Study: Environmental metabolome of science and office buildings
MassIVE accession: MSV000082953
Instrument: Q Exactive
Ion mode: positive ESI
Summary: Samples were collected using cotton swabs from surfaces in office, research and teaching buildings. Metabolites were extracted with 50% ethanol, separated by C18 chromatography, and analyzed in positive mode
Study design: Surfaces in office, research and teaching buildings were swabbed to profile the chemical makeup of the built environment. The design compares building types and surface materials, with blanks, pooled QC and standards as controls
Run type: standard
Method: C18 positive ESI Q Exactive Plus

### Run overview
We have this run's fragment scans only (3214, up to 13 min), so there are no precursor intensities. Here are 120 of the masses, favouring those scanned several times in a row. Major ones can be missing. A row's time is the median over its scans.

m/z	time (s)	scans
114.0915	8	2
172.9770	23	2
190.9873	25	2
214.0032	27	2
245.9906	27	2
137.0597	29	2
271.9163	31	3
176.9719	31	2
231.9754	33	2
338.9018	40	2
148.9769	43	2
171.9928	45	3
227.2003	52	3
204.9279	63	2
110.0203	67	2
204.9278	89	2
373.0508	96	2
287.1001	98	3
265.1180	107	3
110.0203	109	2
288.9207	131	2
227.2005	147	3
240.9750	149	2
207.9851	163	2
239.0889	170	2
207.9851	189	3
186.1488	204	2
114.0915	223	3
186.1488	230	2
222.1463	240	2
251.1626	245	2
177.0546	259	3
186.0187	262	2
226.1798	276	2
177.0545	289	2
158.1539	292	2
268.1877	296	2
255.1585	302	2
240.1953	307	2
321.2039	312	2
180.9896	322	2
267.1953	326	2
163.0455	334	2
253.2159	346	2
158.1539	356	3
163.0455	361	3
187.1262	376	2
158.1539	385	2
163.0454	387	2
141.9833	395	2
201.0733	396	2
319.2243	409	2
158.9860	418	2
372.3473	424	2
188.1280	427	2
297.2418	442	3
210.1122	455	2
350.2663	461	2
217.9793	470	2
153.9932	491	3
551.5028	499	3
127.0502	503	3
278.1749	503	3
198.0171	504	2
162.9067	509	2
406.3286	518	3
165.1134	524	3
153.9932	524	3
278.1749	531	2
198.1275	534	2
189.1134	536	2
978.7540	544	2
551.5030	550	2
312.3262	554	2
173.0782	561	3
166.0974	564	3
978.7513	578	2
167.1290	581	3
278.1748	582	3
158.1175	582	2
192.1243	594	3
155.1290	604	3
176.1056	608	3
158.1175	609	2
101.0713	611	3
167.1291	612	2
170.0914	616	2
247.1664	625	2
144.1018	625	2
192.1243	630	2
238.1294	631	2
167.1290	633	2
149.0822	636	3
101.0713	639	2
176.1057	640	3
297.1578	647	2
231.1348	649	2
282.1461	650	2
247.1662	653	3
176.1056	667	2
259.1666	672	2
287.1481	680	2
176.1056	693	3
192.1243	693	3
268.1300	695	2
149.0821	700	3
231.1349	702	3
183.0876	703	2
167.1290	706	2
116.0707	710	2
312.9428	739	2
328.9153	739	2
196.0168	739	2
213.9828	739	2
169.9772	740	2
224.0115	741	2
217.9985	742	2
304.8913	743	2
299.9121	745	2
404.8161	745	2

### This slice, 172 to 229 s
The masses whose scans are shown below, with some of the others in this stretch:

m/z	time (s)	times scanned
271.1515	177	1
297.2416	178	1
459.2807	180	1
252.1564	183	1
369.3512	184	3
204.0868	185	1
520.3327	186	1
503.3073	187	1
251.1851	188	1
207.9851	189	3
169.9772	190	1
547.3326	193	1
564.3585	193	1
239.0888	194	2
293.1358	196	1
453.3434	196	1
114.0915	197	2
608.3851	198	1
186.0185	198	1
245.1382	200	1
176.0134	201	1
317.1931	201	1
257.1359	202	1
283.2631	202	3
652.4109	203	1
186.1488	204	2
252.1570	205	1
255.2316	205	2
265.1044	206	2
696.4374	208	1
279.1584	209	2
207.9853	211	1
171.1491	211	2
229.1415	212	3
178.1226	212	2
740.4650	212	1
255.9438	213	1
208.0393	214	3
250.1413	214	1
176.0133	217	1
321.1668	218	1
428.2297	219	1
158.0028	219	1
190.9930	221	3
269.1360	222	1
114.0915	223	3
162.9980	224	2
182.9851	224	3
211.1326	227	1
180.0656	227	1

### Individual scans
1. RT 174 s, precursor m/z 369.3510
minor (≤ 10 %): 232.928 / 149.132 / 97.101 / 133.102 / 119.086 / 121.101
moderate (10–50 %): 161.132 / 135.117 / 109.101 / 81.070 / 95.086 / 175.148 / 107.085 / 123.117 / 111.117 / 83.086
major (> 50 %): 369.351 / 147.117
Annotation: Tentatively 5-beta-cholestan-3-beta,6-beta-diol, CC(C)CCCC(C)C1CCC2C3CC(O)C4CC(O)CCC4(C)C3CCC12C or a related isomer (C27H48O2, [M+H-2H2O]+).
Peak formulas, by exact mass: 81.070 C6H9+ | 83.086 C6H11+ | 95.086 C7H11+ | 97.101 C7H13+ | 107.085 C8H11+ | 109.101 C8H13+ | 111.117 C8H15+ | 119.086 C9H11+ | 121.101 C9H13+ | 123.117 C9H15+ | 133.102 C10H13+ | 135.117 C10H15+ | 147.117 C11H15+ | 149.132 C11H17+ | 161.132 C12H17+ | 175.148 C13H19+ | 369.351 C27H45+ (precursor)

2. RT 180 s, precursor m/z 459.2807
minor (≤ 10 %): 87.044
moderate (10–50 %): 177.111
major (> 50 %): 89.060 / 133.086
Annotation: Best structure, with high confidence: decaethylene glycol, OCCOCCOCCOCCOCCOCCOCCOCCOCCOCCO (C20H42O11, [M+H]+).
Peak formulas, by exact mass: 87.044 C4H7O2+ | 89.060 C4H9O2+ from *CCOCCO | 133.086 C6H13O3+ from *CCOCCOCCO
Possible structures for C20H42O11 [M+H]+ (probability): 0.91 decaethylene glycol, OCCOCCOCCOCCOCCOCCOCCOCCOCCOCCO | 0.09 other

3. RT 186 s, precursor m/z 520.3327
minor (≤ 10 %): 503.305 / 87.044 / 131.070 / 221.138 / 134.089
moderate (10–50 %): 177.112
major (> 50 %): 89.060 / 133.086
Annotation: [M+NH4]+ of undecaethylene glycol (C22H46O12); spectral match. OCCOCCOCCOCCOCCOCCOCCOCCOCCOCCOCCO.
Peak formulas, by exact mass: 87.044 C4H7O2+ | 89.060 C4H9O2+ from *CCOCCO | 131.070 C6H11O3+ | 133.086 C6H13O3+ from *CCOCCOCCO | 177.112 C8H17O4+ from *CCOCCOCCOCCO | 221.138 C10H21O5+ from *CCOCCOCCOCCOCCO

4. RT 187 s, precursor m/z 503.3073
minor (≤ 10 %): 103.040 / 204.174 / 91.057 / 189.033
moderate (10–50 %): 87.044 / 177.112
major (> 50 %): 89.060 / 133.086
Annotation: Comes out with scan 3, and the two masses fit one molecule, C22H46O12, as [M+NH4]+ there and [M+H]+ here. Best structure, with high confidence: undecaethylene glycol, OCCOCCOCCOCCOCCOCCOCCOCCOCCOCCOCCO (C22H46O12, [M+H]+).
Peak formulas, by exact mass: 87.044 C4H7O2+ | 89.060 C4H9O2+ from *CCOCCO | 133.086 C6H13O3+ from *CCOCCOCCO | 177.112 C8H17O4+ from *CCOCCOCCOCCO
Possible structures for C22H46O12 [M+H]+ (probability): 0.94 undecaethylene glycol, OCCOCCOCCOCCOCCOCCOCCOCCOCCOCCOCCO | 0.06 other

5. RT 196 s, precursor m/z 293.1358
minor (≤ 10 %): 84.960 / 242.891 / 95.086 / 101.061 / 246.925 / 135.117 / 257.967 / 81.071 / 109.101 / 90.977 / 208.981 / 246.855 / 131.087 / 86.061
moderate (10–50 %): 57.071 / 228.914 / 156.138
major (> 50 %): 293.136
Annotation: Ion formula probably C14H22NaO5+. Another ion of the same compound would help confirm this.

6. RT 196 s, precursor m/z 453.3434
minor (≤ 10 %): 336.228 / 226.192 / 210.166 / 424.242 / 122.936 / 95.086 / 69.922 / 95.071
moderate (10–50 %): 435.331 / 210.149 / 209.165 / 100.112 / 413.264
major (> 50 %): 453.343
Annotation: Ion formula probably C24H45N4O4+.
Peak formulas, by exact mass: 95.086 C7H11+ | 100.112 C6H14N+ | 209.165 C12H21N2O+ | 210.149 C12H20NO2+ | 226.192 C12H24N3O+ | 336.228 C18H30N3O3+ | 453.343 C24H45N4O4+ (precursor)

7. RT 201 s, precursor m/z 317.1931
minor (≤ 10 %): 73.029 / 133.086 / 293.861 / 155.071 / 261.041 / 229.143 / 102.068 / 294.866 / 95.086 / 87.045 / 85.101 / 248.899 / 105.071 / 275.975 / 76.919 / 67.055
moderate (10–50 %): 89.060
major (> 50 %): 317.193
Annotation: Likely formula C14H30O6 ([M+Na]+, ion C14H30NaO6+). Likely class: Organooxygen compounds. Another ion of the same compound would help confirm this.
Peak formulas, by exact mass: 67.055 C5H7+ | 73.029 C3H5O2+ | 85.101 C6H13+ | 87.045 C4H7O2+ | 89.060 C4H9O2+ | 95.086 C7H11+ | 105.071 C8H9+ | 133.086 C6H13O3+ | 155.071 C8H11O3+ | 317.193 C14H30NaO6+ (precursor)

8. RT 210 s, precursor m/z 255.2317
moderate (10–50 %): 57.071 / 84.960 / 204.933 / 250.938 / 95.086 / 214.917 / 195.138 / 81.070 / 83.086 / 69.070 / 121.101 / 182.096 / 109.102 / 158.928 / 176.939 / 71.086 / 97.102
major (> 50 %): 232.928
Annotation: Composition C16H31O2+; not identified further.

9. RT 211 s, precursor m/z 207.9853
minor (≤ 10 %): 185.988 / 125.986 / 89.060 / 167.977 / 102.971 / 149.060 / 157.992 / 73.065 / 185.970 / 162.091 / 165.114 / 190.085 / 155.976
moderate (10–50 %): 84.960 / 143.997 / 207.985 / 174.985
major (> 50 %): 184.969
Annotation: Likely calcium adduct ion: CaC6H6N3OS+.

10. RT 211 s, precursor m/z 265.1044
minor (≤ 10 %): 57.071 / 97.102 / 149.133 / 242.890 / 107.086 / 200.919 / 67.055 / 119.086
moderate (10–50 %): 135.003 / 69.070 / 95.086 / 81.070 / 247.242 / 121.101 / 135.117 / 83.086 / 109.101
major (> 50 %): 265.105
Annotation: Ion formula probably C12H18NaO5+. May be an in-source fragment.
Peak formulas, by exact mass: 57.071 C4H9+ | 67.055 C5H7+ | 69.070 C5H9+ | 81.070 C6H9+ | 83.086 C6H11+ | 95.086 C7H11+ | 97.102 C7H13+ | 107.086 C8H11+ | 109.101 C8H13+ | 119.086 C9H11+ | 121.101 C9H13+ | 135.117 C10H15+ | 265.105 C12H18NaO5+ (precursor)

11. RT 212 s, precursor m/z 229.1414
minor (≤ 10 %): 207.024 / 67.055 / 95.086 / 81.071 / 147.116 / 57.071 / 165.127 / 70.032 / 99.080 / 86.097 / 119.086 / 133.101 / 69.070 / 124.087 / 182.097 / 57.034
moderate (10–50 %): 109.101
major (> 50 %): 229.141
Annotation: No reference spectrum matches. No formula scored well. Low-mass fragments fit 124.087 C6H10N3+, 86.097 C5H12N+.

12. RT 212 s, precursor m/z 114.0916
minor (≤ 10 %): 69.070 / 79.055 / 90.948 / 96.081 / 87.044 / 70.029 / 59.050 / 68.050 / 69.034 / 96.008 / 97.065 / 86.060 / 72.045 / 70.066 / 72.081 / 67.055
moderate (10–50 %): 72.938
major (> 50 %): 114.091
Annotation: Composition C6H12NO+; not identified further.
Peak formulas, by exact mass: 59.050 C3H7O+ loss of C3H5N | 67.055 C5H7+ loss of CH5NO | 68.050 C4H6N+ loss of C2H6O | 69.034 C4H5O+ loss of C2H7N | 69.070 C5H9+ loss of CH3NO | 70.029 C3H4NO+ loss of C3H8 | 70.066 C4H8N+ loss of C2H4O | 72.045 C3H6NO+ loss of C3H6 | 72.081 C4H10N+ loss of C2H2O | 79.055 C6H7+ loss of H2O + NH3 | 86.060 C4H8NO+ loss of C2H4 | 96.081 C6H10N+ loss of H2O | 97.065 C6H9O+ loss of NH3 | 114.091 C6H12NO+ (precursor)

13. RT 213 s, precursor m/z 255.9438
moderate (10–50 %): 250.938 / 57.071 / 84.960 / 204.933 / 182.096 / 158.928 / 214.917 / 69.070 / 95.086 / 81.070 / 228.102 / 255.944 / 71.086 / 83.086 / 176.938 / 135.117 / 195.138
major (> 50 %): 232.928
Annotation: Likely inorganic or metal-containing ion. This scan alone may not settle the call.

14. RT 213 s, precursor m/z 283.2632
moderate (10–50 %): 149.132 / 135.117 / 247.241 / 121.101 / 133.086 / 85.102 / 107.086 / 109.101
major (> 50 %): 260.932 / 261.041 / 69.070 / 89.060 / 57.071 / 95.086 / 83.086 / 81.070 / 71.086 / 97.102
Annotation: Composition C18H35O2+; not identified further.
Peak formulas, by exact mass: 57.071 C4H9+ | 69.070 C5H9+ | 71.086 C5H11+ | 81.070 C6H9+ | 83.086 C6H11+ | 85.102 C6H13+ | 95.086 C7H11+ | 97.102 C7H13+ | 107.086 C8H11+ | 109.101 C8H13+ | 121.101 C9H13+ | 135.117 C10H15+ | 149.132 C11H17+

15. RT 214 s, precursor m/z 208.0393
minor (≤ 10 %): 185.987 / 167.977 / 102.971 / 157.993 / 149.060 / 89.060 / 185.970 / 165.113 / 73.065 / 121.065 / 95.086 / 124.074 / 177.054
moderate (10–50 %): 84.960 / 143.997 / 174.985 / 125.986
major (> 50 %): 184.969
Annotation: Likely calcium adduct ion: CaC7H10N3O2+.

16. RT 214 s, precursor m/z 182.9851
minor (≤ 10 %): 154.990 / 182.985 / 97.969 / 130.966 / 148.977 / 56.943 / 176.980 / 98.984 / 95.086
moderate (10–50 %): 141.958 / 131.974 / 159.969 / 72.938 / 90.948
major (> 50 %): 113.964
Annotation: Likely inorganic or metal-containing ion.

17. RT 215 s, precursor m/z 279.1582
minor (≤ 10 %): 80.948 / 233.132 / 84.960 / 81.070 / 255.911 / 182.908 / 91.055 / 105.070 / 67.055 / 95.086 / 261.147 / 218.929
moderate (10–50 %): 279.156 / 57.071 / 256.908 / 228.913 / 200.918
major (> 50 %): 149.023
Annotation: Likely formula C16H22O4 ([M+H]+, ion C16H23O4+).
Peak formulas, by exact mass: 57.071 C4H9+ | 67.055 C5H7+ | 81.070 C6H9+ | 91.055 C7H7+ | 95.086 C7H11+ | 105.070 C8H9+ | 149.023 C8H5O3+ | 279.156 C16H23O4+ (precursor)
Possible structures for C16H22O4 [M+H]+ (probability): 0.13 Dibutyl phthalate, CCCCOC(=O)c1ccccc1C(=O)OCCCC | 0.05 Diisobutyl phthalate, CC(C)COC(=O)c1ccccc1C(=O)OCC(C)C | 0.04 O=C1CCC2(CC1)OOC1(O2)C2CC3CC(C2)CC1C3 | 0.03 MEHP, CCCCC(CC)COC(=O)c1ccccc1C(=O)O | 0.75 other

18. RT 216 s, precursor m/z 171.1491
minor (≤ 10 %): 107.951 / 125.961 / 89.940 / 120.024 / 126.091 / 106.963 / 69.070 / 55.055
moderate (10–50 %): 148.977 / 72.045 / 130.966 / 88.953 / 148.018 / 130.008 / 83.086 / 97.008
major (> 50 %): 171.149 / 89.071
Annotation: [M+H]+ of C9H18N2O; best candidate, uncertain: 3-Cyclohexyl-1,1-dimethylurea, CN(C)C(=O)NC1CCCCC1.

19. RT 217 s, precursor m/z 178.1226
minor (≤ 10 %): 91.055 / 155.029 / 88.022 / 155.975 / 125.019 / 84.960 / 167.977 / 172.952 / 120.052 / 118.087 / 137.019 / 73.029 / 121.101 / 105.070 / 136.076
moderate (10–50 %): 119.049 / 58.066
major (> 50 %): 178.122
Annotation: Likely formula C11H15NO ([M+H]+, ion C11H16NO+). This scan alone may not settle the call.
Peak formulas, by exact mass: 58.066 C3H8N+ | 91.055 C7H7+ loss of C4H9NO | 119.049 C8H7O+ loss of C3H9N | 178.122 C11H16NO+ (precursor)

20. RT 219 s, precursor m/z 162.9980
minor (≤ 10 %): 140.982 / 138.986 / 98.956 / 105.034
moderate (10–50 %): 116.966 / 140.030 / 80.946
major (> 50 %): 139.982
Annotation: Likely inorganic or metal-containing ion.

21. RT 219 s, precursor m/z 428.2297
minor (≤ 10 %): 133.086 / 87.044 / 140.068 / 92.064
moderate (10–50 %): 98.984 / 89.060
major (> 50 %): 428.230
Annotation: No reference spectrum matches. No formula scored well. Low-mass fragments fit 133.086 C6H13O3+, 89.060 C4H9O2+, 87.044 C4H7O2+.

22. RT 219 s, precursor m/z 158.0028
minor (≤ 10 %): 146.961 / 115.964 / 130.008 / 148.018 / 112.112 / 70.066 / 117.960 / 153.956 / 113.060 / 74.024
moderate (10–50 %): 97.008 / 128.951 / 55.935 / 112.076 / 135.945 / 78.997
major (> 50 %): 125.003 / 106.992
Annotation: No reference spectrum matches. No formula scored well.

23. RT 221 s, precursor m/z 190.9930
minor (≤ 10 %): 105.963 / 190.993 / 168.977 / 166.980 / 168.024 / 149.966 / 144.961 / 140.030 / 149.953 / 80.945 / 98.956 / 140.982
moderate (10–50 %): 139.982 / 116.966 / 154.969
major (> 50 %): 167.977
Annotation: Likely inorganic or metal-containing ion.

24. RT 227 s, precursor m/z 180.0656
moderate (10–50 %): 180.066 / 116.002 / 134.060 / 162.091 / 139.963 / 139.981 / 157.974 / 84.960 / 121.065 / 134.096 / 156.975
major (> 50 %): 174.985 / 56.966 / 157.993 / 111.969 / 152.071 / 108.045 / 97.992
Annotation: Ion formula probably C9H10NO3+. The call may need more than this one scan. Much of the strong signal is not assigned to this ion.

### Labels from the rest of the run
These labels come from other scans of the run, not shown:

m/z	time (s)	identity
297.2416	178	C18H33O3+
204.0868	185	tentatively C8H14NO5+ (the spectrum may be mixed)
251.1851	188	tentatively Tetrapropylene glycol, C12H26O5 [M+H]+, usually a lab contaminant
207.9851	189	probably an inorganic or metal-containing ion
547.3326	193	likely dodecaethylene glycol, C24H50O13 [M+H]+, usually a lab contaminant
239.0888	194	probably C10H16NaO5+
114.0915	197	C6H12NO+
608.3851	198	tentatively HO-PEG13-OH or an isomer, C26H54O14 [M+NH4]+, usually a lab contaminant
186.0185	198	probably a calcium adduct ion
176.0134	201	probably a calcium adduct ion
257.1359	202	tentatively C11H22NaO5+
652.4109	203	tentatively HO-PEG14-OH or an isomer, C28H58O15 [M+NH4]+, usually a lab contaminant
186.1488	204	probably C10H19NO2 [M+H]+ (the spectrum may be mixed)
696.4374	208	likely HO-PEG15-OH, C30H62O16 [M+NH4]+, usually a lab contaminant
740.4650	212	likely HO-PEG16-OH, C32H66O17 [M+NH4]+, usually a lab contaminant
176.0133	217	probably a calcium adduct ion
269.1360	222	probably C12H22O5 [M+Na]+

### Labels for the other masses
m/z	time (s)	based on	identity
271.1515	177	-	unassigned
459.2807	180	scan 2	decaethylene glycol, C20H42O11 [M+H]+, usually a lab contaminant
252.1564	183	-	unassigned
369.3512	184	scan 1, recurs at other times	tentatively 5-beta-cholestan-3-beta,6-beta-diol or an isomer, C27H48O2 [M+H-2H2O]+ (perhaps background, or a peak's tail)
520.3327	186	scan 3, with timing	probably [M+NH4]+ of the molecule that gives 503.3073 (undecaethylene glycol), usually a lab contaminant
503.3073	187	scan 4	undecaethylene glycol, C22H46O12 [M+H]+, usually a lab contaminant
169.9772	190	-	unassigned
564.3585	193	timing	probably [M+NH4]+ of the molecule that gives 547.3326 (likely dodecaethylene glycol), usually a lab contaminant
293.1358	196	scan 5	tentatively C14H22NaO5+
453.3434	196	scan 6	tentatively C24H45N4O4+
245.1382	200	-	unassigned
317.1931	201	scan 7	probably C14H30O6 [M+Na]+
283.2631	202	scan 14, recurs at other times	C18H35O2+ (perhaps background, or a peak's tail)
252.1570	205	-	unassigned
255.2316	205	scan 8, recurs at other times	probably C16H31O2+ (perhaps background, or a peak's tail)
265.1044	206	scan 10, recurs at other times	tentatively C12H18NaO5+ (perhaps background, or a peak's tail)
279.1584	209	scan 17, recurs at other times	probably C16H22O4 [M+H]+ (perhaps background, or a peak's tail)
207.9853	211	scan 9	probably a calcium adduct ion
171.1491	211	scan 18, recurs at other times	tentatively 3-Cyclohexyl-1,1-dimethylurea, C9H18N2O [M+H]+ (perhaps background, or a peak's tail)
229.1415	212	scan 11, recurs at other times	unassigned (perhaps background, or a peak's tail)
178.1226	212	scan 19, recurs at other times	probably C11H15NO [M+H]+ (perhaps background, or a peak's tail)
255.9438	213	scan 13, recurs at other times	probably an inorganic or metal-containing ion (perhaps background, or a peak's tail)
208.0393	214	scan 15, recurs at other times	probably a calcium adduct ion (perhaps background, or a peak's tail)
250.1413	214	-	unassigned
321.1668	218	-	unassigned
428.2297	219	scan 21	unassigned
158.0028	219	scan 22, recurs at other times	unassigned (perhaps background, or a peak's tail)
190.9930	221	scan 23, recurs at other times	probably an inorganic or metal-containing ion (perhaps background, or a peak's tail)
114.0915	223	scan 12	C6H12NO+
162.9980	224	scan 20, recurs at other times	probably an inorganic or metal-containing ion (perhaps background, or a peak's tail)
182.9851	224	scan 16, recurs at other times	probably an inorganic or metal-containing ion (perhaps background, or a peak's tail)
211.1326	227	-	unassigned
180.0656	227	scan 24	tentatively C9H10NO3+ (the spectrum may be mixed)

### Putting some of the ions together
- At 187 s, 2 masses probably come from one molecule, undecaethylene glycol (C22H46O12), usually a lab contaminant: 503.3073 [M+H]+ and 520.3327 [M+NH4]+.
- At 193 s, 2 masses probably come from one molecule, likely dodecaethylene glycol (C24H50O13), usually a lab contaminant: 547.3326 [M+H]+ and 564.3585 [M+NH4]+.